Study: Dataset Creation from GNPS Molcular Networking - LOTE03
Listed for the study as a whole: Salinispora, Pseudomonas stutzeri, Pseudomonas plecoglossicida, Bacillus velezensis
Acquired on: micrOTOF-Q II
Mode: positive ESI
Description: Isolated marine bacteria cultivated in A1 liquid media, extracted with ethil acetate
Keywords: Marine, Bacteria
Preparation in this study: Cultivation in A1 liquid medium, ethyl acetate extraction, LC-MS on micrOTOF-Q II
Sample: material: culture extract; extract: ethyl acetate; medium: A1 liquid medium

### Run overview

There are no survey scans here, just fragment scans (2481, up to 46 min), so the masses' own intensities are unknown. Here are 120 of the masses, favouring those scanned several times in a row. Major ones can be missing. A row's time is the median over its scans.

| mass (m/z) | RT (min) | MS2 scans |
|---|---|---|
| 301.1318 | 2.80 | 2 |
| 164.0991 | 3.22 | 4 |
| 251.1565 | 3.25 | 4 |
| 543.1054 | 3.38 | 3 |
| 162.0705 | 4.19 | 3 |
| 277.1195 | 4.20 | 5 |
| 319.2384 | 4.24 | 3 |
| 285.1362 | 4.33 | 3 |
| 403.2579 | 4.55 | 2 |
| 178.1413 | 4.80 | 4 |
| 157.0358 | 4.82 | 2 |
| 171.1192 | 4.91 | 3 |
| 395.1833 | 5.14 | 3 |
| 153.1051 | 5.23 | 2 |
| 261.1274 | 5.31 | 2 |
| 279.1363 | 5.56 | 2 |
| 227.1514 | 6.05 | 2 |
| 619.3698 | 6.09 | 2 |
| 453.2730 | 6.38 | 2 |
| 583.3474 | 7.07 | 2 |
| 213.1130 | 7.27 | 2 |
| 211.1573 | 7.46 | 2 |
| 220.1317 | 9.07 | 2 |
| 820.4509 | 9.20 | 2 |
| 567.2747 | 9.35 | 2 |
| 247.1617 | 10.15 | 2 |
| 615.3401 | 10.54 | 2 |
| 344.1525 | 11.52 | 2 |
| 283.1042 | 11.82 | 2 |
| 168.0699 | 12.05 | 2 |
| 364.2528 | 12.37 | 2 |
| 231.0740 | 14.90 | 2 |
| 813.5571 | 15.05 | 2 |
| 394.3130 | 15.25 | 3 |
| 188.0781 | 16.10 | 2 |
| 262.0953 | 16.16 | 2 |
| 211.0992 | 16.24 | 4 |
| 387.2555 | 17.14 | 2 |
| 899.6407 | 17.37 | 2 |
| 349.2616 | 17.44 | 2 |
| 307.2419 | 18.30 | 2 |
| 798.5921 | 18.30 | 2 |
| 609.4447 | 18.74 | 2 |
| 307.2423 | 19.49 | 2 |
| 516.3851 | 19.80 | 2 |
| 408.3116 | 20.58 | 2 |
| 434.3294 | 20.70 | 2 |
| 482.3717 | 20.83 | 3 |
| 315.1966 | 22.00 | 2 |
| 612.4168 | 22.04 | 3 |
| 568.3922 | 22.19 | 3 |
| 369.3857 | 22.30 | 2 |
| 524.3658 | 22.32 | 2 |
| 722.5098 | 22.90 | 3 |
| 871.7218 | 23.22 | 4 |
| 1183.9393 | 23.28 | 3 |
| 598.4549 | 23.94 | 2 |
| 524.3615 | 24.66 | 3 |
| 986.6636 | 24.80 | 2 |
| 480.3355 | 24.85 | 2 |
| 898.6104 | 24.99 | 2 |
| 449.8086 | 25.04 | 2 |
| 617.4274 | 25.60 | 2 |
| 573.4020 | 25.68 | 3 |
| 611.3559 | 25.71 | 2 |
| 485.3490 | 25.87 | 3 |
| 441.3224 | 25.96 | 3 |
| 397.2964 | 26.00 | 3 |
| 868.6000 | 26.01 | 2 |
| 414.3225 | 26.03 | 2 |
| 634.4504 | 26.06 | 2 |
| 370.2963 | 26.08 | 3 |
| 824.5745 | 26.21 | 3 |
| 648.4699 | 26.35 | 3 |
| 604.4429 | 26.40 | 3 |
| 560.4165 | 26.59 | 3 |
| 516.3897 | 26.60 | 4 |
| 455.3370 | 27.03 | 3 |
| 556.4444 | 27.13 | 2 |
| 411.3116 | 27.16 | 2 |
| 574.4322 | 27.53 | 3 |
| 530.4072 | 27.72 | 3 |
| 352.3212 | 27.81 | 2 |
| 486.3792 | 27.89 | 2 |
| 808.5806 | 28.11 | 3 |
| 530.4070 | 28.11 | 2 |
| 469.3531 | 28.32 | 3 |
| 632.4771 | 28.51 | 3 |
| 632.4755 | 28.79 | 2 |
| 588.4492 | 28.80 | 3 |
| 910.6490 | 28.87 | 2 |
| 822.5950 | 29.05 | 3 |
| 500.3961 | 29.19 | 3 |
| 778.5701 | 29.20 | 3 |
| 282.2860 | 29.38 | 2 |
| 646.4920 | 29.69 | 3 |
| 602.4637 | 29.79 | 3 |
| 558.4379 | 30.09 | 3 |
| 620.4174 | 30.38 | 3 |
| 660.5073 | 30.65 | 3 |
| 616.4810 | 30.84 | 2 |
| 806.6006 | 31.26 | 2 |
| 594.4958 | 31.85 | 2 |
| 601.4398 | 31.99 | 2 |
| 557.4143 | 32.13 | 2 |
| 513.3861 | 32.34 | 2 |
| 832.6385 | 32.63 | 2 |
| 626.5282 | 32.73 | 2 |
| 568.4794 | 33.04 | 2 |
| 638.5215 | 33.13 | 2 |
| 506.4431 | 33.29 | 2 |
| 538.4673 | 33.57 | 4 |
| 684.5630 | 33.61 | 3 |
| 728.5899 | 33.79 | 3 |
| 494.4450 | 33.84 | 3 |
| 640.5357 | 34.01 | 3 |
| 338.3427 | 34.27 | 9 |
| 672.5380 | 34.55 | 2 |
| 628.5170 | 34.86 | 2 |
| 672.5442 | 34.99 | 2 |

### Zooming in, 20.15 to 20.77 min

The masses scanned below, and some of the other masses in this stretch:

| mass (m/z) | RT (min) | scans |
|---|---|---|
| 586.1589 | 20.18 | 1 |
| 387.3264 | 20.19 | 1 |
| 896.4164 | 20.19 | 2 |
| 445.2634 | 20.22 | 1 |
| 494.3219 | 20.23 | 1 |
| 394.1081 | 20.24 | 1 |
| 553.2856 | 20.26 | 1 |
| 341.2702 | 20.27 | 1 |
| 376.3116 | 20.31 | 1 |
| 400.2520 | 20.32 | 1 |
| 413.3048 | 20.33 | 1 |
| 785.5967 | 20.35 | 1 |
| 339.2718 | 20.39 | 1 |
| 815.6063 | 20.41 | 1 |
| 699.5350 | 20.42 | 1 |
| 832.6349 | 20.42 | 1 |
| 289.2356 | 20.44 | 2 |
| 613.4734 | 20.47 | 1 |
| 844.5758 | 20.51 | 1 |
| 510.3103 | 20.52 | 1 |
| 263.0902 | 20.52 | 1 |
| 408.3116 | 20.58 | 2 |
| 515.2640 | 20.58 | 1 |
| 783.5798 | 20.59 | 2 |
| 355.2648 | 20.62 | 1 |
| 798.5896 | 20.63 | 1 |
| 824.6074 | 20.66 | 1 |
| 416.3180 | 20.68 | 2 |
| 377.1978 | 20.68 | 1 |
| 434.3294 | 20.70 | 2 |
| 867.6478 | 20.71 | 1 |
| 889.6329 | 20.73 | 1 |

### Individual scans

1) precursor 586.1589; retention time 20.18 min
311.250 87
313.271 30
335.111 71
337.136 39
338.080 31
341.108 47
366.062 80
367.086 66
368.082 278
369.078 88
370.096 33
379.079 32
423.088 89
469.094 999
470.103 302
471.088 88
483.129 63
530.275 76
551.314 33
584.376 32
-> Ranked ion formulas (unconfirmed): C28H28NO13+ 0.23.

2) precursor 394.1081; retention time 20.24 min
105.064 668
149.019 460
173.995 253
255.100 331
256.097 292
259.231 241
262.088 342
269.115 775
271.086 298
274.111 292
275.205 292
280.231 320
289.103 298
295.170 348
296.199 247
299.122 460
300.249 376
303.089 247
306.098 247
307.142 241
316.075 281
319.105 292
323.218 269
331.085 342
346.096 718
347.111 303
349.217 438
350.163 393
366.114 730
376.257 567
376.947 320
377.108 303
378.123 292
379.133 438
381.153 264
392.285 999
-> Precursor loses CO to 366.114. Fragments with one fitting formula: 105.064 C3H9N2O2+.

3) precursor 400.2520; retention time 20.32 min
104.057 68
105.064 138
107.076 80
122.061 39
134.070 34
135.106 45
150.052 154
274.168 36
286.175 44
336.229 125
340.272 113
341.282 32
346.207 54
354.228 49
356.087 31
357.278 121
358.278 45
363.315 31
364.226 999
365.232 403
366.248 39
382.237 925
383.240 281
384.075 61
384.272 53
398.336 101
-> Likely formula C24H33NO4 ([M+H]+, ion C24H34NO4+).
Peaks: 364.226 C24H30NO2+ (2 H2O lost) | 382.237 C24H32NO3+ (H2O lost)
Chance of each structure for C24H33NO4 [M+H]+: 12% CC(=CCCC(C)=CCc1cc(C(=O)O)ccc1N)CCC=C(C)CCC(=O)O (in silico) | 88% other

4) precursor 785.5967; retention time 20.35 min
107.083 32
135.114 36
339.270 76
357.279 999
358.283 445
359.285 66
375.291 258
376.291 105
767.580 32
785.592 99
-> The ion is C48H81O8+.
Peaks: 339.270 C24H35O+ | 357.279 C24H37O2+ | 375.291 C24H39O3+ | 785.592 C48H81O8+ (precursor)

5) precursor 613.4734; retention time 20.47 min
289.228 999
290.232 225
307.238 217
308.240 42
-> Ranked ion formulas (unconfirmed): C41H61N2O2+ 0.08.

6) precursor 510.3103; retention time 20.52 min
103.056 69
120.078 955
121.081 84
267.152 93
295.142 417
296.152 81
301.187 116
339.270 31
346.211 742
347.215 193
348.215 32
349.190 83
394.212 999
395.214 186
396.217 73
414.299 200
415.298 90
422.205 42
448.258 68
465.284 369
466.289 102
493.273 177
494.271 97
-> Likely formula C28H39N5O4 ([M+H]+, ion C28H40N5O4+).
Peaks: 267.152 C17H19N2O+ | 296.152 C16H18N5O+ | 301.187 C13H25N4O4+ | 346.211 C19H28N3O3+ | 394.212 C23H28N3O3+ | 414.299 C26H40NO3+ (C2N4O lost) | 415.298 C25H39N2O3+ (C3HN3O lost) | 422.205 C24H28N3O4+ (C4H12N2 lost) | 448.258 C27H34N3O3+ (CH6N2O lost) | 465.284 C27H37N4O3+ (CH3NO lost)

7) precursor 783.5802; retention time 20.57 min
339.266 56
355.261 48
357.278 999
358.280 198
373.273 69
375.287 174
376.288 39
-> Tentatively CC(CCC(=O)O)C1CCC2C3C(O)CC4CC(OC(=O)CCC(C)C5CCC6C7C(O)CC8CC(O)CCC8(C)C7CC(O)C56C)CCC4(C)C3CCC12C or a related isomer (C48H78O8, [M+H]+).
Peaks: 339.266 C24H35O+ | 355.261 C24H35O2+ | 357.278 C24H37O2+ | 373.273 C24H37O3+ | 375.287 C24H39O3+
Chance of each structure for C48H78O8 [M+H]+: 33% CC(CCC(=O)O)C1CCC2C3C(O)CC4CC(OC(=O)CCC(C)C5CCC6C7C(O)CC8CC(O)CCC8(C)C7CC(O)C56C)CCC4(C)C3CCC12C | 10% CC(CCC(=O)OC1CCC2(C)C(C1)CC(O)C1C2CC(O)C2(C)C(C(C)CCC(=O)O)CCC12)C1CCC2C3CCC4CC(O)CCC4(C)C3CC(O)C12C | 7% CC(CCC(=O)OC1CCC2(C)C(C1)CC(O)C1C2CC(O)C2(C)C(C(C)CCC(=O)O)CCC12)C1CCC2C3C(O)CC4CC(O)CCC4(C)C3CCC12C | 50% other

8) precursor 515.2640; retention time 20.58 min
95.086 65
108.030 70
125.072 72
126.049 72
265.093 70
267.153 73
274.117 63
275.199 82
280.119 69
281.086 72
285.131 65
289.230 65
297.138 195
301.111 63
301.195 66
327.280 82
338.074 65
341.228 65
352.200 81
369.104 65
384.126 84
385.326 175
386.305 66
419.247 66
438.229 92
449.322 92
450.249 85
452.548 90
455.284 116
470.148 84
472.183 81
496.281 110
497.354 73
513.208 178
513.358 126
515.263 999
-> Tentative composition C28H36N4NaO4+. Another ion of the same compound would help confirm this.
Peaks: 95.086 C7H11+ | 108.030 C2H6NO4+ | 125.072 C6H9N2O+ | 289.230 C18H29N2O+ | 301.111 C18H13N4O+ | 515.263 C28H36N4NaO4+ (precursor)

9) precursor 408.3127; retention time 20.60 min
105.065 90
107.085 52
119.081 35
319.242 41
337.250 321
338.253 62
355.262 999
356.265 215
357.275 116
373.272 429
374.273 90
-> Likely formula C24H38O4 ([M+NH4]+, ion C24H42NO4+).
Peaks: 107.085 C8H11+ | 319.242 C24H31+ | 337.250 C24H33O+ | 355.262 C24H35O2+ (2 H2O + NH3 lost) | 373.272 C24H37O3+ (H2O + NH3 lost)

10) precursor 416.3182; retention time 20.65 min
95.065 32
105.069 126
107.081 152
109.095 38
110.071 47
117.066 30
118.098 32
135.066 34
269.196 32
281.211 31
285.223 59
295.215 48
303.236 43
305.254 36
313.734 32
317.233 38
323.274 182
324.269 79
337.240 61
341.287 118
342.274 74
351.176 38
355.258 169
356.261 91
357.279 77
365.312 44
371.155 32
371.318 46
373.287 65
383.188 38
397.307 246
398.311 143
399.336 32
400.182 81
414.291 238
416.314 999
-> Tentative composition C26H42NO3+.

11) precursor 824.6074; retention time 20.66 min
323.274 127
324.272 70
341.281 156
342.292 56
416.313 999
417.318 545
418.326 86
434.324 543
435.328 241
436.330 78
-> Tentative composition C50H82NO8+. Another ion of the same compound would help confirm this.
Peaks: 323.274 C24H35+ | 324.272 C23H34N+ | 341.281 C24H37O+

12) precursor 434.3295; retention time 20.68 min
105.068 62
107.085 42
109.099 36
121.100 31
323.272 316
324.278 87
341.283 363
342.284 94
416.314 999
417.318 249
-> C26H43NO4, seen as [M+H]+. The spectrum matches Glycolithocholic acid, CC(CCC(=O)NCC(=O)O)C1CCC2C3CCC4CC(O)CCC4(C)C3CCC12C (MSI level 2).
Peaks: 323.272 C24H35+ | 341.283 C24H37O+ (C2H7NO3 lost) | 416.314 C26H42NO3+ (H2O lost)

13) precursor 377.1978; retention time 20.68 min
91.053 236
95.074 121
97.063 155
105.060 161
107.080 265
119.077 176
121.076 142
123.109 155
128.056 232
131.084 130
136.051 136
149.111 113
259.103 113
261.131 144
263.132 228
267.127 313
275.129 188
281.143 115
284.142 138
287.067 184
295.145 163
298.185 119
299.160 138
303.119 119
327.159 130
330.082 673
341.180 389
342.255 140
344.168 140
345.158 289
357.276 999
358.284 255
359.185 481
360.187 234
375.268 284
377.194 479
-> Precursor loses H2O to 359.185. Fragments with one fitting formula: 107.080 C3H11N2O2+.

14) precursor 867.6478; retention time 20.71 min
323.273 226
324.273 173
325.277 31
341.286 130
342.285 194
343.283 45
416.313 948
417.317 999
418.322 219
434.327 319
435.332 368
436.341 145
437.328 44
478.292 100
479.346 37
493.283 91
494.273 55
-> Elutes with scan 12, and the two masses fit one molecule, C26H43NO4, as [M+H]+ there and [2M+H]+ here. The ion is then C52H87N2O8+.
Peaks: 341.286 C24H37O+ | 343.283 C20H39O4+ | 434.327 C26H44NO4+ | 435.332 C23H47O7+ | 436.341 C26H46NO4+ | 478.292 C30H40NO4+ | 493.283 C27H41O8+ | 494.273 C26H40NO8+

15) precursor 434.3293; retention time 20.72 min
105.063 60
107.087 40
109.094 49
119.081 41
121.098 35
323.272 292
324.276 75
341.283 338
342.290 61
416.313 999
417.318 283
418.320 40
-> Glycolithocholic acid, CC(CCC(=O)NCC(=O)O)C1CCC2C3CCC4CC(O)CCC4(C)C3CCC12C or a close isomer (C26H43NO4, [M+H]+).
Peaks: 107.087 C8H11+ | 323.272 C24H35+ | 341.283 C24H37O+ (C2H7NO3 lost) | 416.313 C26H42NO3+ (H2O lost)
Chance of each structure for C26H43NO4 [M+H]+: 44% Glycolithocholic acid, CC(CCC(=O)NCC(=O)O)C1CCC2C3CCC4CC(O)CCC4(C)C3CCC12C | 56% other

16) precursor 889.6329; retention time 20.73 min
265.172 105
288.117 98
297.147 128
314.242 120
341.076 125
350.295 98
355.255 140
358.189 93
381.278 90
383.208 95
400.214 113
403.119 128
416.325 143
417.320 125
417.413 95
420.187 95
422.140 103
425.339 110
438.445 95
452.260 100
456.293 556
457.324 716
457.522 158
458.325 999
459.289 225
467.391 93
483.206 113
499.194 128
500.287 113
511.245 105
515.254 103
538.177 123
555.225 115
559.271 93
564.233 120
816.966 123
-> Likely Glycolithocholic acid, CC(CCC(=O)NCC(=O)O)C1CCC2C3CCC4CC(O)CCC4(C)C3CCC12C or a close isomer (C26H43NO4, [2M+Na]+). Another ion of the same compound would help confirm this.
Peaks: 265.172 C18H21N2+ | 355.255 C17H36N2NaO4+ | 358.189 C17H28NO7+ | 417.413 C29H53O+

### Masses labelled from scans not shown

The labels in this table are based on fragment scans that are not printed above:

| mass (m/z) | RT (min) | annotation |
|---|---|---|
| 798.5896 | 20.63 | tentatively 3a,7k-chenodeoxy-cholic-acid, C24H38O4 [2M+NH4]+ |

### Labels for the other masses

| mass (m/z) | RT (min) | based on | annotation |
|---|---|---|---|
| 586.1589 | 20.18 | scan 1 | not assigned |
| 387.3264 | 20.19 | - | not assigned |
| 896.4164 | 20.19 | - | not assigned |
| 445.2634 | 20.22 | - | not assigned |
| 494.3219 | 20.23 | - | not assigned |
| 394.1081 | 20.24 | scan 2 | not assigned |
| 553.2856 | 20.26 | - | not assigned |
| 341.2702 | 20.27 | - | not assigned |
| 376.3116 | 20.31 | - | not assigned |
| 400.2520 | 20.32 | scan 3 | probably C24H33NO4 [M+H]+ |
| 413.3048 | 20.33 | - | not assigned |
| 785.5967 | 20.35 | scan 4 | C48H81O8+ |
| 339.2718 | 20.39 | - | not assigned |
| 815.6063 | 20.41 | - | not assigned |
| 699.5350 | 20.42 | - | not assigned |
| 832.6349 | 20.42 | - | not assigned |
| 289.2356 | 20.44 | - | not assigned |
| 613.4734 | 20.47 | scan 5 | not assigned |
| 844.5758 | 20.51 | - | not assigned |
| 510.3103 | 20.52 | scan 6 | probably C28H39N5O4 [M+H]+ |
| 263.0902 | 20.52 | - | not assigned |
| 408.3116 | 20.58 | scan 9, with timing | probably [M+NH4]+ of the molecule that gives 798.5896 (tentatively 3a,7k-chenodeoxy-cholic-acid) |
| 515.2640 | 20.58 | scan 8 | tentatively C28H36N4NaO4+ |
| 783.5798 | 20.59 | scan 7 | tentatively CC(CCC(=O)O)C1CCC2C3C(O)CC4CC(OC(=O)CCC(C)C5CCC6C7C(O)CC8CC(O)CCC8(C)C7CC(O)C56C)CCC4(C)C3CCC12C or an isomer, C48H78O8 [M+H]+ |
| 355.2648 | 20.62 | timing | probably [M+H-2H2O]+ of the molecule that gives 798.5896 (tentatively 3a,7k-chenodeoxy-cholic-acid) |
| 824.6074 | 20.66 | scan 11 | tentatively C50H82NO8+ |
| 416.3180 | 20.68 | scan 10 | tentatively C26H42NO3+ |
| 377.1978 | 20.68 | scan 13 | not assigned |
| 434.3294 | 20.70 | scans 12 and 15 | putatively Glycolithocholic acid, C26H43NO4 [M+H]+ |
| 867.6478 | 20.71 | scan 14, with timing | probably [2M+H]+ of the molecule that gives 434.3294 (putatively Glycolithocholic acid) |
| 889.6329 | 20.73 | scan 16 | likely Glycolithocholic acid or an isomer, C26H43NO4 [2M+Na]+ |

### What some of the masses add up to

- At 20.63 min, 3 masses probably come from one molecule, tentatively 3a,7k-chenodeoxy-cholic-acid (C24H38O4): 798.5896 [2M+NH4]+, 408.3116 [M+NH4]+ and 355.2648 [M+H-2H2O]+.
- At 20.70 min, 2 masses probably come from one molecule, putatively Glycolithocholic acid (C26H43NO4): 434.3294 [M+H]+ and 867.6478 [2M+H]+.